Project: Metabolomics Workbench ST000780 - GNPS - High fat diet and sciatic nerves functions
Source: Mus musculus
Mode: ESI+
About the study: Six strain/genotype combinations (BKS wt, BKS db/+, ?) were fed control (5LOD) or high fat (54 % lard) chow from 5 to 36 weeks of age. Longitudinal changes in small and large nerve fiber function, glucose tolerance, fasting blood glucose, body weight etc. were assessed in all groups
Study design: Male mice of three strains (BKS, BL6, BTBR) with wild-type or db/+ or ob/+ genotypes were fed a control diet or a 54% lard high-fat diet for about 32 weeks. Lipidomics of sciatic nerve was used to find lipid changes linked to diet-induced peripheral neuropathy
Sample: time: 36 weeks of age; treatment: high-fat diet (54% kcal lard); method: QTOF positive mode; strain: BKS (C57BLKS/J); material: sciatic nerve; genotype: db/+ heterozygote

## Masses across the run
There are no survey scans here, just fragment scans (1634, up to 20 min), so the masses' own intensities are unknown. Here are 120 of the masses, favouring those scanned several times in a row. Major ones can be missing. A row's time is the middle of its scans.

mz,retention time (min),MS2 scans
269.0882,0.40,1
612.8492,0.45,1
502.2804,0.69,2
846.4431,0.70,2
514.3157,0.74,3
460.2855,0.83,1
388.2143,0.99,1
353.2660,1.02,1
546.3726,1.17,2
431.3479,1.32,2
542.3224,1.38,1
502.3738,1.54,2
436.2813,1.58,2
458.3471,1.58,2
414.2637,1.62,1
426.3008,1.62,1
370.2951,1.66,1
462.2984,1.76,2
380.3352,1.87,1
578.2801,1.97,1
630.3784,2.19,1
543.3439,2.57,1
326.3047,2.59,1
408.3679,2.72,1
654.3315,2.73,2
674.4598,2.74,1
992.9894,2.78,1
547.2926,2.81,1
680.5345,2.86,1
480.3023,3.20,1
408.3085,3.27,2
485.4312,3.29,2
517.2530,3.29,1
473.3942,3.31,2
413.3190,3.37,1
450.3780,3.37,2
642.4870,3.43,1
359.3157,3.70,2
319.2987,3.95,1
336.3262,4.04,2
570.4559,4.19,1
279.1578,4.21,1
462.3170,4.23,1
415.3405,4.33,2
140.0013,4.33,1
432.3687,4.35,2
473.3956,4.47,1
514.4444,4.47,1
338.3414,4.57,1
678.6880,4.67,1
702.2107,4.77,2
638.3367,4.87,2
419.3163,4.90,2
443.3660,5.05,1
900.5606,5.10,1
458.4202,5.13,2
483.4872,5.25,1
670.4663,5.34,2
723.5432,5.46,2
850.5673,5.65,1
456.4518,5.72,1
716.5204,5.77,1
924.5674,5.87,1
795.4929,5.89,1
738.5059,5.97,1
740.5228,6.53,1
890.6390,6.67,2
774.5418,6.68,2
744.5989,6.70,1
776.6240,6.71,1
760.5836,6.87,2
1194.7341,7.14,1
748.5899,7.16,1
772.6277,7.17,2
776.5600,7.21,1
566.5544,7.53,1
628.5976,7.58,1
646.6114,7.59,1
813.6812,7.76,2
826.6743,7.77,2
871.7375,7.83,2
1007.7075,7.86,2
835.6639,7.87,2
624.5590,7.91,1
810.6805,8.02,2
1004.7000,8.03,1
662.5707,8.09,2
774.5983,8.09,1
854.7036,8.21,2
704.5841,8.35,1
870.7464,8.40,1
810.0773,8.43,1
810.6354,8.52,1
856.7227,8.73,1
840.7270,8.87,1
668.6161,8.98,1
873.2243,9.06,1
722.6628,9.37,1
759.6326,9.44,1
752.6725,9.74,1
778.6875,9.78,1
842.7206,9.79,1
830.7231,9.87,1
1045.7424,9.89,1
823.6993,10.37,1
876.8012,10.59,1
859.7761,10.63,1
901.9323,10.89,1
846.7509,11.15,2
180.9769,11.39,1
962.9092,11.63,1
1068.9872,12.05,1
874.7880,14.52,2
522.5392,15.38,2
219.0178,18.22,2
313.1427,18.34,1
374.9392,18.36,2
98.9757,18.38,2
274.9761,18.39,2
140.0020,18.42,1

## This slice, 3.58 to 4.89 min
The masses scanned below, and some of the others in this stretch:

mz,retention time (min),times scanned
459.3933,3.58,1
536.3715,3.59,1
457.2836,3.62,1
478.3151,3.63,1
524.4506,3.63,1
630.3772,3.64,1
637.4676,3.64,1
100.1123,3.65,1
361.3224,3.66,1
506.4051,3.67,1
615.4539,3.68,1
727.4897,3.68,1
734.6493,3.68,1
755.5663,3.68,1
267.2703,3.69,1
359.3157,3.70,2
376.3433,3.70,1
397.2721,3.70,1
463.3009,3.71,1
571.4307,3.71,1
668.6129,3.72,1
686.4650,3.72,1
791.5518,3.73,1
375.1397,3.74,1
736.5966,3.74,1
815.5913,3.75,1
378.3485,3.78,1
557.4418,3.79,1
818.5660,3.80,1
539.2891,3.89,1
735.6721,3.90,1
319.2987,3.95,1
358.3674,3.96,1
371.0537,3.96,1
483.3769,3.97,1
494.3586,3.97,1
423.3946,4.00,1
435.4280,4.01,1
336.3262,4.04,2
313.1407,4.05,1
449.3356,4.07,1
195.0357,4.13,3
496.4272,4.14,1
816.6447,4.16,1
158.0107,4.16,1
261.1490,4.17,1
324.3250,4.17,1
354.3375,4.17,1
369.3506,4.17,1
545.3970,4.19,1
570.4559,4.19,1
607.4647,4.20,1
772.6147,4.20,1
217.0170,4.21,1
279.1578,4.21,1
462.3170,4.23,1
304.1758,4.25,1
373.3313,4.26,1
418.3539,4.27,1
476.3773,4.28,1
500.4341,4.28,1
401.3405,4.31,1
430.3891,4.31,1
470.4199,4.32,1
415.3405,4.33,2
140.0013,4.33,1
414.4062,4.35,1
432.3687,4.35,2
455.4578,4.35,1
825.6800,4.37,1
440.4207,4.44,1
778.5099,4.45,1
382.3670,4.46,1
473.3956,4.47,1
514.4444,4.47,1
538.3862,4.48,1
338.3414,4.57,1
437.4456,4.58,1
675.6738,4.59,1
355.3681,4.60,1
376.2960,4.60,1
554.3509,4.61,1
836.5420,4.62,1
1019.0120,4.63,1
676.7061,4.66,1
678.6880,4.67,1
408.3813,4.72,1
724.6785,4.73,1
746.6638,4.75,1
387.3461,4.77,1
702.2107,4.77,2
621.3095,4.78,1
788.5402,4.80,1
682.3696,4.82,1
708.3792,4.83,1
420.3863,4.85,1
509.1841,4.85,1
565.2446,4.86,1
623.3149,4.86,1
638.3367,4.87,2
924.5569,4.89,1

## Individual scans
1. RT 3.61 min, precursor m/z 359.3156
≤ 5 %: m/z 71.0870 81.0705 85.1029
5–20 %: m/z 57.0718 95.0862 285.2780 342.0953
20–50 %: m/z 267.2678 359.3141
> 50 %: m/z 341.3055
[M+H]+ of C21H42O4. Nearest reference: MG 18:0; the fit is partial.
Peak assignments: 81.0705 = C6H9+ | 95.0862 = C7H11+ | 267.2678 = C18H35O+ (C3H8O3 lost) | 285.2780 = C18H37O2+ (C3H6O2 lost) | 341.3055 = C21H41O3+ (H2O lost) | 359.3141 = precursor

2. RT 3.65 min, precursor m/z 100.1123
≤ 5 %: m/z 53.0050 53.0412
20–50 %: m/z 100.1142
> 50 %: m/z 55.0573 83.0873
Ion formula C6H14N+; adduct and structure open.

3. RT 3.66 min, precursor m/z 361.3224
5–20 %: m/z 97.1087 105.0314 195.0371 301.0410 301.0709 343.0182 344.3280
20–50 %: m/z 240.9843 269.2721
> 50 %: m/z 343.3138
Best ion formula, uncertain: C21H43O4+. What was isolated is the M+2 isotope of that ion.

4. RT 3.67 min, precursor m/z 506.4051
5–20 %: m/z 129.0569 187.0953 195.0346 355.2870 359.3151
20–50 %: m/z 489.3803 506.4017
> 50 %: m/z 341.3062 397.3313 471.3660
Ion C27H56NO7+, likely [M+NH4]+ of C27H52O7; structure open. (p = 1.00).
Peak assignments: 341.3062 = C21H41O3+ | 359.3151 = C21H43O4+ | 397.3313 = C24H45O4+ | 471.3660 = C27H51O6+ (H2O + NH3 lost) | 489.3803 = C27H53O7+ (NH3 lost) | 506.4017 = precursor

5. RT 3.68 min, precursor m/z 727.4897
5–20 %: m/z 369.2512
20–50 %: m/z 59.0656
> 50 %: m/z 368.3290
Best ion formula, uncertain: C42H67N2O8+. Another ion of the same compound would help confirm this. (p = 0.63).
Peak assignments: 369.2512 = C20H35NO5+•

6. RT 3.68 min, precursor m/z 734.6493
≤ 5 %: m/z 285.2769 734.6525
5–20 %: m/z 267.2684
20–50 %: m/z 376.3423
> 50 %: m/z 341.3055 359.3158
Comes out with scan 1, and together they fit one molecule, C21H42O4, as [M+H]+ there and [2M+NH4]+ here. A weak lead: MG 18:0, C21H42O4, [2M+NH4]+. Another ion of the same compound would help confirm this. (p = 0.68).
Peak assignments: 267.2684 = C18H35O+ | 341.3055 = C21H41O3+ | 359.3158 = C21H43O4+ | 376.3423 = C21H46NO4+ | 734.6525 = precursor

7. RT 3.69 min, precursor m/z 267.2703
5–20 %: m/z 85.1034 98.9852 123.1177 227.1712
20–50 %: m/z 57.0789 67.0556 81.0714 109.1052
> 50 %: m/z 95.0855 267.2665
By mass alone: 123.1177 C9H15+.

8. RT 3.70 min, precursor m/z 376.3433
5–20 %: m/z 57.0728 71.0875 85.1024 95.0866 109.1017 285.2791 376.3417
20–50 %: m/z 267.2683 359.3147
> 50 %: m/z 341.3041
Comes out with scan 1, and the two masses fit one molecule, C21H42O4, as [M+H]+ there and [M+NH4]+ here. The ion is then C21H46NO4+.
Peak assignments: 95.0866 = C7H11+ | 109.1017 = C8H13+ | 267.2683 = C18H35O+ | 285.2791 = C18H37O2+ (C3H9NO2 lost) | 341.3041 = C21H41O3+ (H2O + NH3 lost) | 359.3147 = C21H43O4+ (NH3 lost) | 376.3417 = precursor

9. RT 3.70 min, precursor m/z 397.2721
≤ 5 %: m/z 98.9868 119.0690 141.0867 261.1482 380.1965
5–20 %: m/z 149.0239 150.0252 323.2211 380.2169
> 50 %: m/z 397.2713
Elutes with scan 1, and together they fit one molecule, C21H42O4, as [M+H]+ there and [M+K]+ here. So this ion is probably C21H42KO4+.

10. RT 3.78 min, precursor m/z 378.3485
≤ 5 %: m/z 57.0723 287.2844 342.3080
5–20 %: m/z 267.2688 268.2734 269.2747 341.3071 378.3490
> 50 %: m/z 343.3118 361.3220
Losses from the precursor: NH3 to 361.3220, H2O + NH3 to 343.3118. Formula candidates: C23H44N3O+ 0.82. The first would be C23H43N3O as [M+H]+. Assuming C23H44N3O+: fragments: 361.3220 C23H41N2O+, 343.3118 C23H39N2+, 267.2688 C18H35O+.

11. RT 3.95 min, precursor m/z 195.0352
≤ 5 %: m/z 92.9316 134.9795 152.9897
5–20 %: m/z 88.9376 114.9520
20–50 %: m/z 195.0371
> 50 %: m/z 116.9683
Likely inorganic or metal-containing ion. (p = 0.80)

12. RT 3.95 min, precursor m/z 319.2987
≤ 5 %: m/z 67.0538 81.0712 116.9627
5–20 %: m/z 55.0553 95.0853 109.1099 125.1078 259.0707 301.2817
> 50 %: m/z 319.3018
Best ion formula, uncertain: C22H39O+. A better scan would help confirm this.

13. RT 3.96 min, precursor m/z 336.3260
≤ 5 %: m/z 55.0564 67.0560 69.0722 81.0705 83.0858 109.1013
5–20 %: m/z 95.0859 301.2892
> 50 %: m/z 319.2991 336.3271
Ion formula C22H42NO+; adduct and structure open. (p = 0.98).
Peak assignments: 81.0705 = C6H9+ | 83.0858 = C6H11+ | 95.0859 = C7H11+ | 109.1013 = C8H13+ | 301.2892 = C22H37+ (H2O + NH3 lost) | 319.2991 = C22H39O+ (NH3 lost) | 336.3271 = precursor

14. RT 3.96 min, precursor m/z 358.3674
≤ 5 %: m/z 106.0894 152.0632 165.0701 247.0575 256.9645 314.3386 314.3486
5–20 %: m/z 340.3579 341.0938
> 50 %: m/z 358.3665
Best ion formula, uncertain: C22H48NO2+. This spectrum alone may not be enough to confirm it.

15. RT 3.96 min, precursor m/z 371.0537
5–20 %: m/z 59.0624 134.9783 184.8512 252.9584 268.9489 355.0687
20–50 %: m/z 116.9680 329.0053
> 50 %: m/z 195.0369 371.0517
Likely metal adduct ion. (p = 0.78)

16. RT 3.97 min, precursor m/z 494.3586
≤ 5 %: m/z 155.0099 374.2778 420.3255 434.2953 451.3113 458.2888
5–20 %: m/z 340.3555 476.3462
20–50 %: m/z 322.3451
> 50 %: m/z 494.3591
Best ion formula, uncertain: C25H53NO6P+. A better scan would help confirm this.

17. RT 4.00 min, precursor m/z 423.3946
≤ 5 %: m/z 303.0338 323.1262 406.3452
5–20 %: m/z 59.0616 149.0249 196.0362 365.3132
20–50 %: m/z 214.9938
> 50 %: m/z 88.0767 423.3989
By mass alone: 88.0767 C4H10NO+. Formula candidates: C26H51N2O2+ 0.11.

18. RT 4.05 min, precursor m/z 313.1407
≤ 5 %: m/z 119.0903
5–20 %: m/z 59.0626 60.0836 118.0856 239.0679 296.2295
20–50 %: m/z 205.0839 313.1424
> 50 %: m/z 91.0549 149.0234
By mass alone: 118.0856 C5H12NO2+, 91.0549 C7H7+. Often a marker: 91.0549 (benzyl or tropylium); isomers are possible.

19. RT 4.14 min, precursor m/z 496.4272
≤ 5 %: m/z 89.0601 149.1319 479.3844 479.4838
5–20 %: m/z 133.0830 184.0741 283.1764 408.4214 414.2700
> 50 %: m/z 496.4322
By mass alone: 149.1319 C11H17+, 89.0601 C4H9O2+.

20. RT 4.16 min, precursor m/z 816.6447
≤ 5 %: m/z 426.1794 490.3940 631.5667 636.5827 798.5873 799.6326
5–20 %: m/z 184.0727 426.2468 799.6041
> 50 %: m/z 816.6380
PC 38:1, C46H90NO8P, [M+H]+; phosphatidylcholine by its class-specific fragments.
Peak assignments: 184.0727 = C5H15NO4P+ | 631.5667 = C41H75O4+

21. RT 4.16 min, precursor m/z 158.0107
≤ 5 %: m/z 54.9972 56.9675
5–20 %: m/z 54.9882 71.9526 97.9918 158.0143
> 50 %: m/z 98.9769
Likely inorganic or metal-containing ion. (p = 0.80)

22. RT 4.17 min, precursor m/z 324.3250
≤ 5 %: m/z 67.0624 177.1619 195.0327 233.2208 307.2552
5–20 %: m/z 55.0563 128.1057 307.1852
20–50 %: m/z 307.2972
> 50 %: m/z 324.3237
Not annotated.

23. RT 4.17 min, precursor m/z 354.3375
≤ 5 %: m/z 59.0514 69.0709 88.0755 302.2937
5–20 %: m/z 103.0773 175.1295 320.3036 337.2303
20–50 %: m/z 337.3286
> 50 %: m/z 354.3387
By mass alone: 88.0755 C4H10NO+, 69.0709 C5H9+.

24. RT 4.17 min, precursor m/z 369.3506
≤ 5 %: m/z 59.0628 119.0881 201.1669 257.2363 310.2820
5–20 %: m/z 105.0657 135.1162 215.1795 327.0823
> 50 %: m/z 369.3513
Best ion formula, uncertain: C27H45+.

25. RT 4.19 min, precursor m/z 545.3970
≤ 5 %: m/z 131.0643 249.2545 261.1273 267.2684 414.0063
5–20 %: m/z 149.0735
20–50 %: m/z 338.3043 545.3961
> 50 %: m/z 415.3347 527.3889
Ion C29H57N2O5S+, likely [M+H]+ of C29H56N2O5S; structure open. (p = 0.94).
Peak assignments: 267.2684 = C18H35O+ | 338.3043 = C21H40NO2+ | 527.3889 = C29H55N2O4S+ (H2O lost) | 545.3961 = precursor
Possible structures for C29H56N2O5S [M+H]+ (probability): CCCCCCCCCCCCCCCCCC(=O)SCCNC(=O)CCNC(=O)C(O)C(C)(C)CO (in silico) 17% | other 83%

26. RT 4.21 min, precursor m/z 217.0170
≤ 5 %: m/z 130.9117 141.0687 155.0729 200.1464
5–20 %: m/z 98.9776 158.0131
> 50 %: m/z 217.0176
Probably not a sample metabolite as such: iron adduct ion, FeC10H11NO+. (p = 0.55)

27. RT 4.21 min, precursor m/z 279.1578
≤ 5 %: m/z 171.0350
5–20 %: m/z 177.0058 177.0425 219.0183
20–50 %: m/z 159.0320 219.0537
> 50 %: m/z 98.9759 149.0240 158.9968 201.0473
Probably not a sample metabolite as such: calcium adduct ion, CaC10H27N2O4+. (p = 0.73)

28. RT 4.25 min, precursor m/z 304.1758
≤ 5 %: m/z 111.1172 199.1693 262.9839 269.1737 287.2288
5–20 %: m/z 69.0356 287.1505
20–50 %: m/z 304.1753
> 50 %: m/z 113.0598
[M+NH4]+ of C14H22O6; a weak lead is C=C(C)C(=O)OCCOCCOCCOC(=O)C(=C)C or something close to it. (p = 0.52).
Peak assignments: 113.0598 = C6H9O2+ | 287.1505 = C14H23O6+ (NH3 lost) | 304.1753 = precursor
Possible structures for C14H22O6 [M+NH4]+ (probability): C=C(C)C(=O)OCCOCCOCCOC(=O)C(=C)C 47% | other 53%

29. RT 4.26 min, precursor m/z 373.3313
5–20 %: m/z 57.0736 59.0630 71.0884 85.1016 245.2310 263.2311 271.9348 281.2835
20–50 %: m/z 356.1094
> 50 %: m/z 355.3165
By mass alone: 85.1016 C6H13+.

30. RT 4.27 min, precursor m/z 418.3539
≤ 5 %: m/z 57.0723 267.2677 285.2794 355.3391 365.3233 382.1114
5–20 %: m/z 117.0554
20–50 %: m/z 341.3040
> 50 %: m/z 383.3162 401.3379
Ion C23H48NO5+, likely [M+NH4]+ of C23H44O5; structure open. (p = 0.94).
Peak assignments: 117.0554 = C5H9O3+ | 341.3040 = C21H41O3+ (C2H7NO2 lost) | 383.3162 = C23H43O4+ (H2O + NH3 lost)

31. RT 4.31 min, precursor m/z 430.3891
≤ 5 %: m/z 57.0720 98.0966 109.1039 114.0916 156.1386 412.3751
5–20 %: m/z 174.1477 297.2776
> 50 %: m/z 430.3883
Ion C25H52NO4+, likely [M+H]+ of C25H51NO4; structure open. (p = 0.98).
Peak assignments: 98.0966 = C6H12N+ | 114.0916 = C6H12NO+ | 156.1386 = C9H18NO+ | 297.2776 = C19H37O2+ | 430.3883 = precursor
Possible structures for C25H51NO4 [M+H]+ (probability): CCCCCCCCCCCCCCCC(=O)OC(C)CN(CC(C)O)CC(C)O (in silico) 17% | other 83%

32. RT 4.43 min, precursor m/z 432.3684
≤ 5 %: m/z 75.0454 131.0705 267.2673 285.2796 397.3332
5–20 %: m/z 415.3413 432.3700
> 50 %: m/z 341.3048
Ion C24H50NO5+, likely [M+NH4]+ of C24H46O5; structure open. (p = 0.99).
Peak assignments: 341.3048 = C21H41O3+ (C3H9NO2 lost) | 397.3332 = C24H45O4+ (H2O + NH3 lost) | 415.3413 = C24H47O5+ (NH3 lost) | 432.3700 = precursor

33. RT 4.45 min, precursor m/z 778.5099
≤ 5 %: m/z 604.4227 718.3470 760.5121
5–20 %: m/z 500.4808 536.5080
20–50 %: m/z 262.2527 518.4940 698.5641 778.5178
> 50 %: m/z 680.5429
Ion formula C40H76NO11S+; adduct and structure open.

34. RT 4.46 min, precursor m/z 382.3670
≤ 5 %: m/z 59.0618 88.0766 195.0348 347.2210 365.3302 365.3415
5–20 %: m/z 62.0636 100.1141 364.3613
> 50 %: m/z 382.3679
Best ion formula, uncertain: C24H48NO2+.

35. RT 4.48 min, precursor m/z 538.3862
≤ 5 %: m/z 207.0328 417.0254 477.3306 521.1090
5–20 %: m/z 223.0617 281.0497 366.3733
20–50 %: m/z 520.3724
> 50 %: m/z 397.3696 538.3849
Level 3: LPE 22:0 | C27H56NO7P | [M+H]+. The spectrum gives chain length, not branching or attachment site.
Peak assignments: 366.3733 = C24H48NO+ | 397.3696 = C25H49O3+ | 538.3849 = precursor

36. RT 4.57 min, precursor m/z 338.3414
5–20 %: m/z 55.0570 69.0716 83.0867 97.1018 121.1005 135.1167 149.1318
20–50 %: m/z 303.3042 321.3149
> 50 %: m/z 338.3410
A weak lead: FA 22:1 amide, C22H43NO, [M+H]+. (p = 0.51).
Peak assignments: 97.1018 = C7H13+ | 121.1005 = C9H13+ | 135.1167 = C10H15+ | 149.1318 = C11H17+ | 303.3042 = C22H39+ (H2O + NH3 lost) | 321.3149 = C22H41O+ (NH3 lost) | 338.3410 = precursor

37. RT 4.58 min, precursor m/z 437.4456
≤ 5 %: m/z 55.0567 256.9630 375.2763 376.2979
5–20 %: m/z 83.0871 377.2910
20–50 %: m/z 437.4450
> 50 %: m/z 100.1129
Ion C28H57N2O+, likely [M+H]+ of C28H56N2O; structure open. (p = 0.95).
Peak assignments: 100.1129 = C6H14N+ | 437.4450 = precursor

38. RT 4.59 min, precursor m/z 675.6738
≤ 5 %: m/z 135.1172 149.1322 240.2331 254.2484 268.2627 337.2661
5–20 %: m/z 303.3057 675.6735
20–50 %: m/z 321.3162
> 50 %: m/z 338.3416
Comes out with scan 36, and together they fit one molecule, C22H43NO, as [M+H]+ there and [2M+H]+ here. So this ion is probably C44H87N2O2+.
Peak assignments: 303.3057 = C22H39+ | 321.3162 = C22H41O+ | 338.3416 = C22H44NO+ | 675.6735 = precursor

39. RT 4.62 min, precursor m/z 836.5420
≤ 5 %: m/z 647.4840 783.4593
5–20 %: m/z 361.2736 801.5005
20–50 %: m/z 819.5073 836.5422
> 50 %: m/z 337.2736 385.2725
Ion C46H79NO10P+, likely [M+NH4]+ of C46H75O10P; structure open. (p = 0.99).
Peak assignments: 337.2736 = C21H37O3+ | 361.2736 = C23H37O3+ | 836.5422 = precursor

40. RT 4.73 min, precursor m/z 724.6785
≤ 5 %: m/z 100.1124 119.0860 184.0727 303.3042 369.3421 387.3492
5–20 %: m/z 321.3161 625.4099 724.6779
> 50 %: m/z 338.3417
Best ion formula, uncertain: C45H90NO5+. (p = 0.66).
Peak assignments: 321.3161 = C22H41O+ | 338.3417 = C22H44NO+ | 724.6779 = precursor

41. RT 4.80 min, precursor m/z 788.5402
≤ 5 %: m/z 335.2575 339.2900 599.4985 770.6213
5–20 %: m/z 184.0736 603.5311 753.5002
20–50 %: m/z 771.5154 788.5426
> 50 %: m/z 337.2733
Ion C42H79NO10P+, likely [M+NH4]+ of C42H75O10P; structure open. (p = 0.97). Class: Glycerophospholipids.
Peak assignments: 184.0736 = C5H15NO4P+ | 337.2733 = C21H37O3+ | 339.2900 = C21H39O3+ | 771.5154 = C42H76O10P+ (NH3 lost) | 788.5426 = precursor

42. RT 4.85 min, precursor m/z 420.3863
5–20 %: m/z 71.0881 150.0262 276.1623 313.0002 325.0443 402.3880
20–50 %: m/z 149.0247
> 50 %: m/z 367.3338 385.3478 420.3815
Unassigned.

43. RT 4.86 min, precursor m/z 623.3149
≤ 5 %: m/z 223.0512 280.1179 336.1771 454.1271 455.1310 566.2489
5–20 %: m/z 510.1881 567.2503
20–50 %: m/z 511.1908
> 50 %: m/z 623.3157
Best ion formula, uncertain: C33H51O7P2+. What was isolated is the M+2 isotope of that ion.

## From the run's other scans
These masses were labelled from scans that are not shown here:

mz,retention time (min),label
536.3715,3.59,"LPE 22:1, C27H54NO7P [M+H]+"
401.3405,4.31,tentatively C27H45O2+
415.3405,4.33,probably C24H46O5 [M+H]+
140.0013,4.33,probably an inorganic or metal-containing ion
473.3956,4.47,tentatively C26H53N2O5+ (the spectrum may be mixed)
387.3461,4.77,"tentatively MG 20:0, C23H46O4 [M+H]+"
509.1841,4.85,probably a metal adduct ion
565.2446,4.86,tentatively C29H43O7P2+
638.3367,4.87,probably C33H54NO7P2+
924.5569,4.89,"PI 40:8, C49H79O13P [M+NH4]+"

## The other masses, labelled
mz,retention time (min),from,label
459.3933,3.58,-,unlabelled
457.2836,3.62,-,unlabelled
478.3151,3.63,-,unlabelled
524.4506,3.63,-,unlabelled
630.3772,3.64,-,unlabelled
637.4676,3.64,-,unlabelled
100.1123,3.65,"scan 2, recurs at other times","probably C6H14N+ (perhaps background, or a peak's tail)"
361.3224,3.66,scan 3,perhaps an isotope peak of C21H43O4+
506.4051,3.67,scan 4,probably C27H52O7 [M+NH4]+
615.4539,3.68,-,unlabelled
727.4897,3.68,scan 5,tentatively C42H67N2O8+
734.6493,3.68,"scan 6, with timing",probably [2M+NH4]+ of the molecule that gives 359.3157 (tentatively MG 18:0 or an isomer)
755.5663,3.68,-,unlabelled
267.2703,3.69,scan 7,unlabelled
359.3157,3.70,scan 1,"tentatively MG 18:0 or an isomer, C21H42O4 [M+H]+"
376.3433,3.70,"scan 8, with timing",probably [M+NH4]+ of the molecule that gives 359.3157 (tentatively MG 18:0 or an isomer)
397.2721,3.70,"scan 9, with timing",probably [M+K]+ of the molecule that gives 359.3157 (tentatively MG 18:0 or an isomer)
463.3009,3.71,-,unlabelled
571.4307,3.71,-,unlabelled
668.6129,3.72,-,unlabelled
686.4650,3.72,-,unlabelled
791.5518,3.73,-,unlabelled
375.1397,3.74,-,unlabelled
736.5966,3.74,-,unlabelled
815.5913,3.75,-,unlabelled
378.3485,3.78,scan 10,unlabelled
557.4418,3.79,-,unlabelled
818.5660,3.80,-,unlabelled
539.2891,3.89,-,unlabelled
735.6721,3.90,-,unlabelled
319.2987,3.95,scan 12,tentatively C22H39O+
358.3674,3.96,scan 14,tentatively C22H48NO2+
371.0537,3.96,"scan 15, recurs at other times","probably a metal adduct ion (perhaps background, or a peak's tail)"
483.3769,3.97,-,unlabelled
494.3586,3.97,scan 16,tentatively C25H53NO6P+
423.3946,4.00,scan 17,unlabelled
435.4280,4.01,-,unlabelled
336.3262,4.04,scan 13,C22H42NO+
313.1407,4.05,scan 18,unlabelled
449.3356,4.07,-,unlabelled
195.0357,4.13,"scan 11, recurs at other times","probably an inorganic or metal-containing ion (perhaps background, or a peak's tail)"
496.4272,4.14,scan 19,unlabelled
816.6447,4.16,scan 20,"PC 38:1, C46H90NO8P [M+H]+"
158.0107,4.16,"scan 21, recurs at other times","probably an inorganic or metal-containing ion (perhaps background, or a peak's tail)"
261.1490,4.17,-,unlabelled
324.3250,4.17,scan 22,unlabelled
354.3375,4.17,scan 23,unlabelled
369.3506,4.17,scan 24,tentatively C27H45+
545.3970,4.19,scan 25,probably C29H56N2O5S [M+H]+
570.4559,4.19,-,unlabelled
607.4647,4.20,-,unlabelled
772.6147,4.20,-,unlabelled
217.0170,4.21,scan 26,probably an iron adduct ion
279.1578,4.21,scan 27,probably a calcium adduct ion
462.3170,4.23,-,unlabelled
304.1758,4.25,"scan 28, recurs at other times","tentatively C=C(C)C(=O)OCCOCCOCCOC(=O)C(=C)C or an isomer, C14H22O6 [M+NH4]+, usually a lab contaminant (perhaps background, or a peak's tail)"
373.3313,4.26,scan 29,unlabelled
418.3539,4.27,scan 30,probably C23H44O5 [M+NH4]+
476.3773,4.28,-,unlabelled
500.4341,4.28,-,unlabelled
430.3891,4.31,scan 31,probably C25H51NO4 [M+H]+
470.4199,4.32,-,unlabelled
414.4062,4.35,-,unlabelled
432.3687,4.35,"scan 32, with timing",probably [M+NH4]+ of the molecule that gives 415.3405 (C24H46O5)
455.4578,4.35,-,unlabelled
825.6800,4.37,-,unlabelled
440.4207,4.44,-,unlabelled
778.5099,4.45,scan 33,probably C40H76NO11S+
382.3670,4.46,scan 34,tentatively C24H48NO2+
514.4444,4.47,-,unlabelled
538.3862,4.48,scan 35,"LPE 22:0, C27H56NO7P [M+H]+"
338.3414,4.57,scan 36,"tentatively FA 22:1 amide, C22H43NO [M+H]+, usually a lab contaminant"
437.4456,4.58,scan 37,probably C28H56N2O [M+H]+
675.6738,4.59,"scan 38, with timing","probably [2M+H]+ of the molecule that gives 338.3414 (tentatively FA 22:1 amide), usually a lab contaminant"
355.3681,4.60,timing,"probably [M+NH4]+ of the molecule that gives 338.3414 (tentatively FA 22:1 amide), usually a lab contaminant"
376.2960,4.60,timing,"probably [M+K]+ of the molecule that gives 338.3414 (tentatively FA 22:1 amide), usually a lab contaminant"
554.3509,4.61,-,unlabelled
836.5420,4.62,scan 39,probably C46H75O10P [M+NH4]+
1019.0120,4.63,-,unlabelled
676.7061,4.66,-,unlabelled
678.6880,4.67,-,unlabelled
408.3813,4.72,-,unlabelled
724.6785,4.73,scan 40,tentatively C45H90NO5+
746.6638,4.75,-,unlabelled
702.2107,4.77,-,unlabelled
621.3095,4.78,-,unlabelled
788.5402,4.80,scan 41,probably C42H75O10P [M+NH4]+
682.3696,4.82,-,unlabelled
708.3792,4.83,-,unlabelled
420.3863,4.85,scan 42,unlabelled
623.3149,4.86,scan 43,perhaps an isotope peak of C33H51O7P2+

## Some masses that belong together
- At 3.70 min, 4 masses probably come from one molecule, tentatively MG 18:0 or an isomer (C21H42O4): 359.3157 [M+H]+, 376.3433 [M+NH4]+, 397.2721 [M+K]+ and 734.6493 [2M+NH4]+.
- At 4.33 min, 2 masses probably come from one molecule, C24H46O5: 415.3405 [M+H]+ and 432.3687 [M+NH4]+.
- At 4.57 min, 4 masses probably come from one molecule, tentatively FA 22:1 amide (C22H43NO), usually a lab contaminant: 338.3414 [M+H]+, 355.3681 [M+NH4]+, 376.2960 [M+K]+ and 675.6738 [2M+H]+.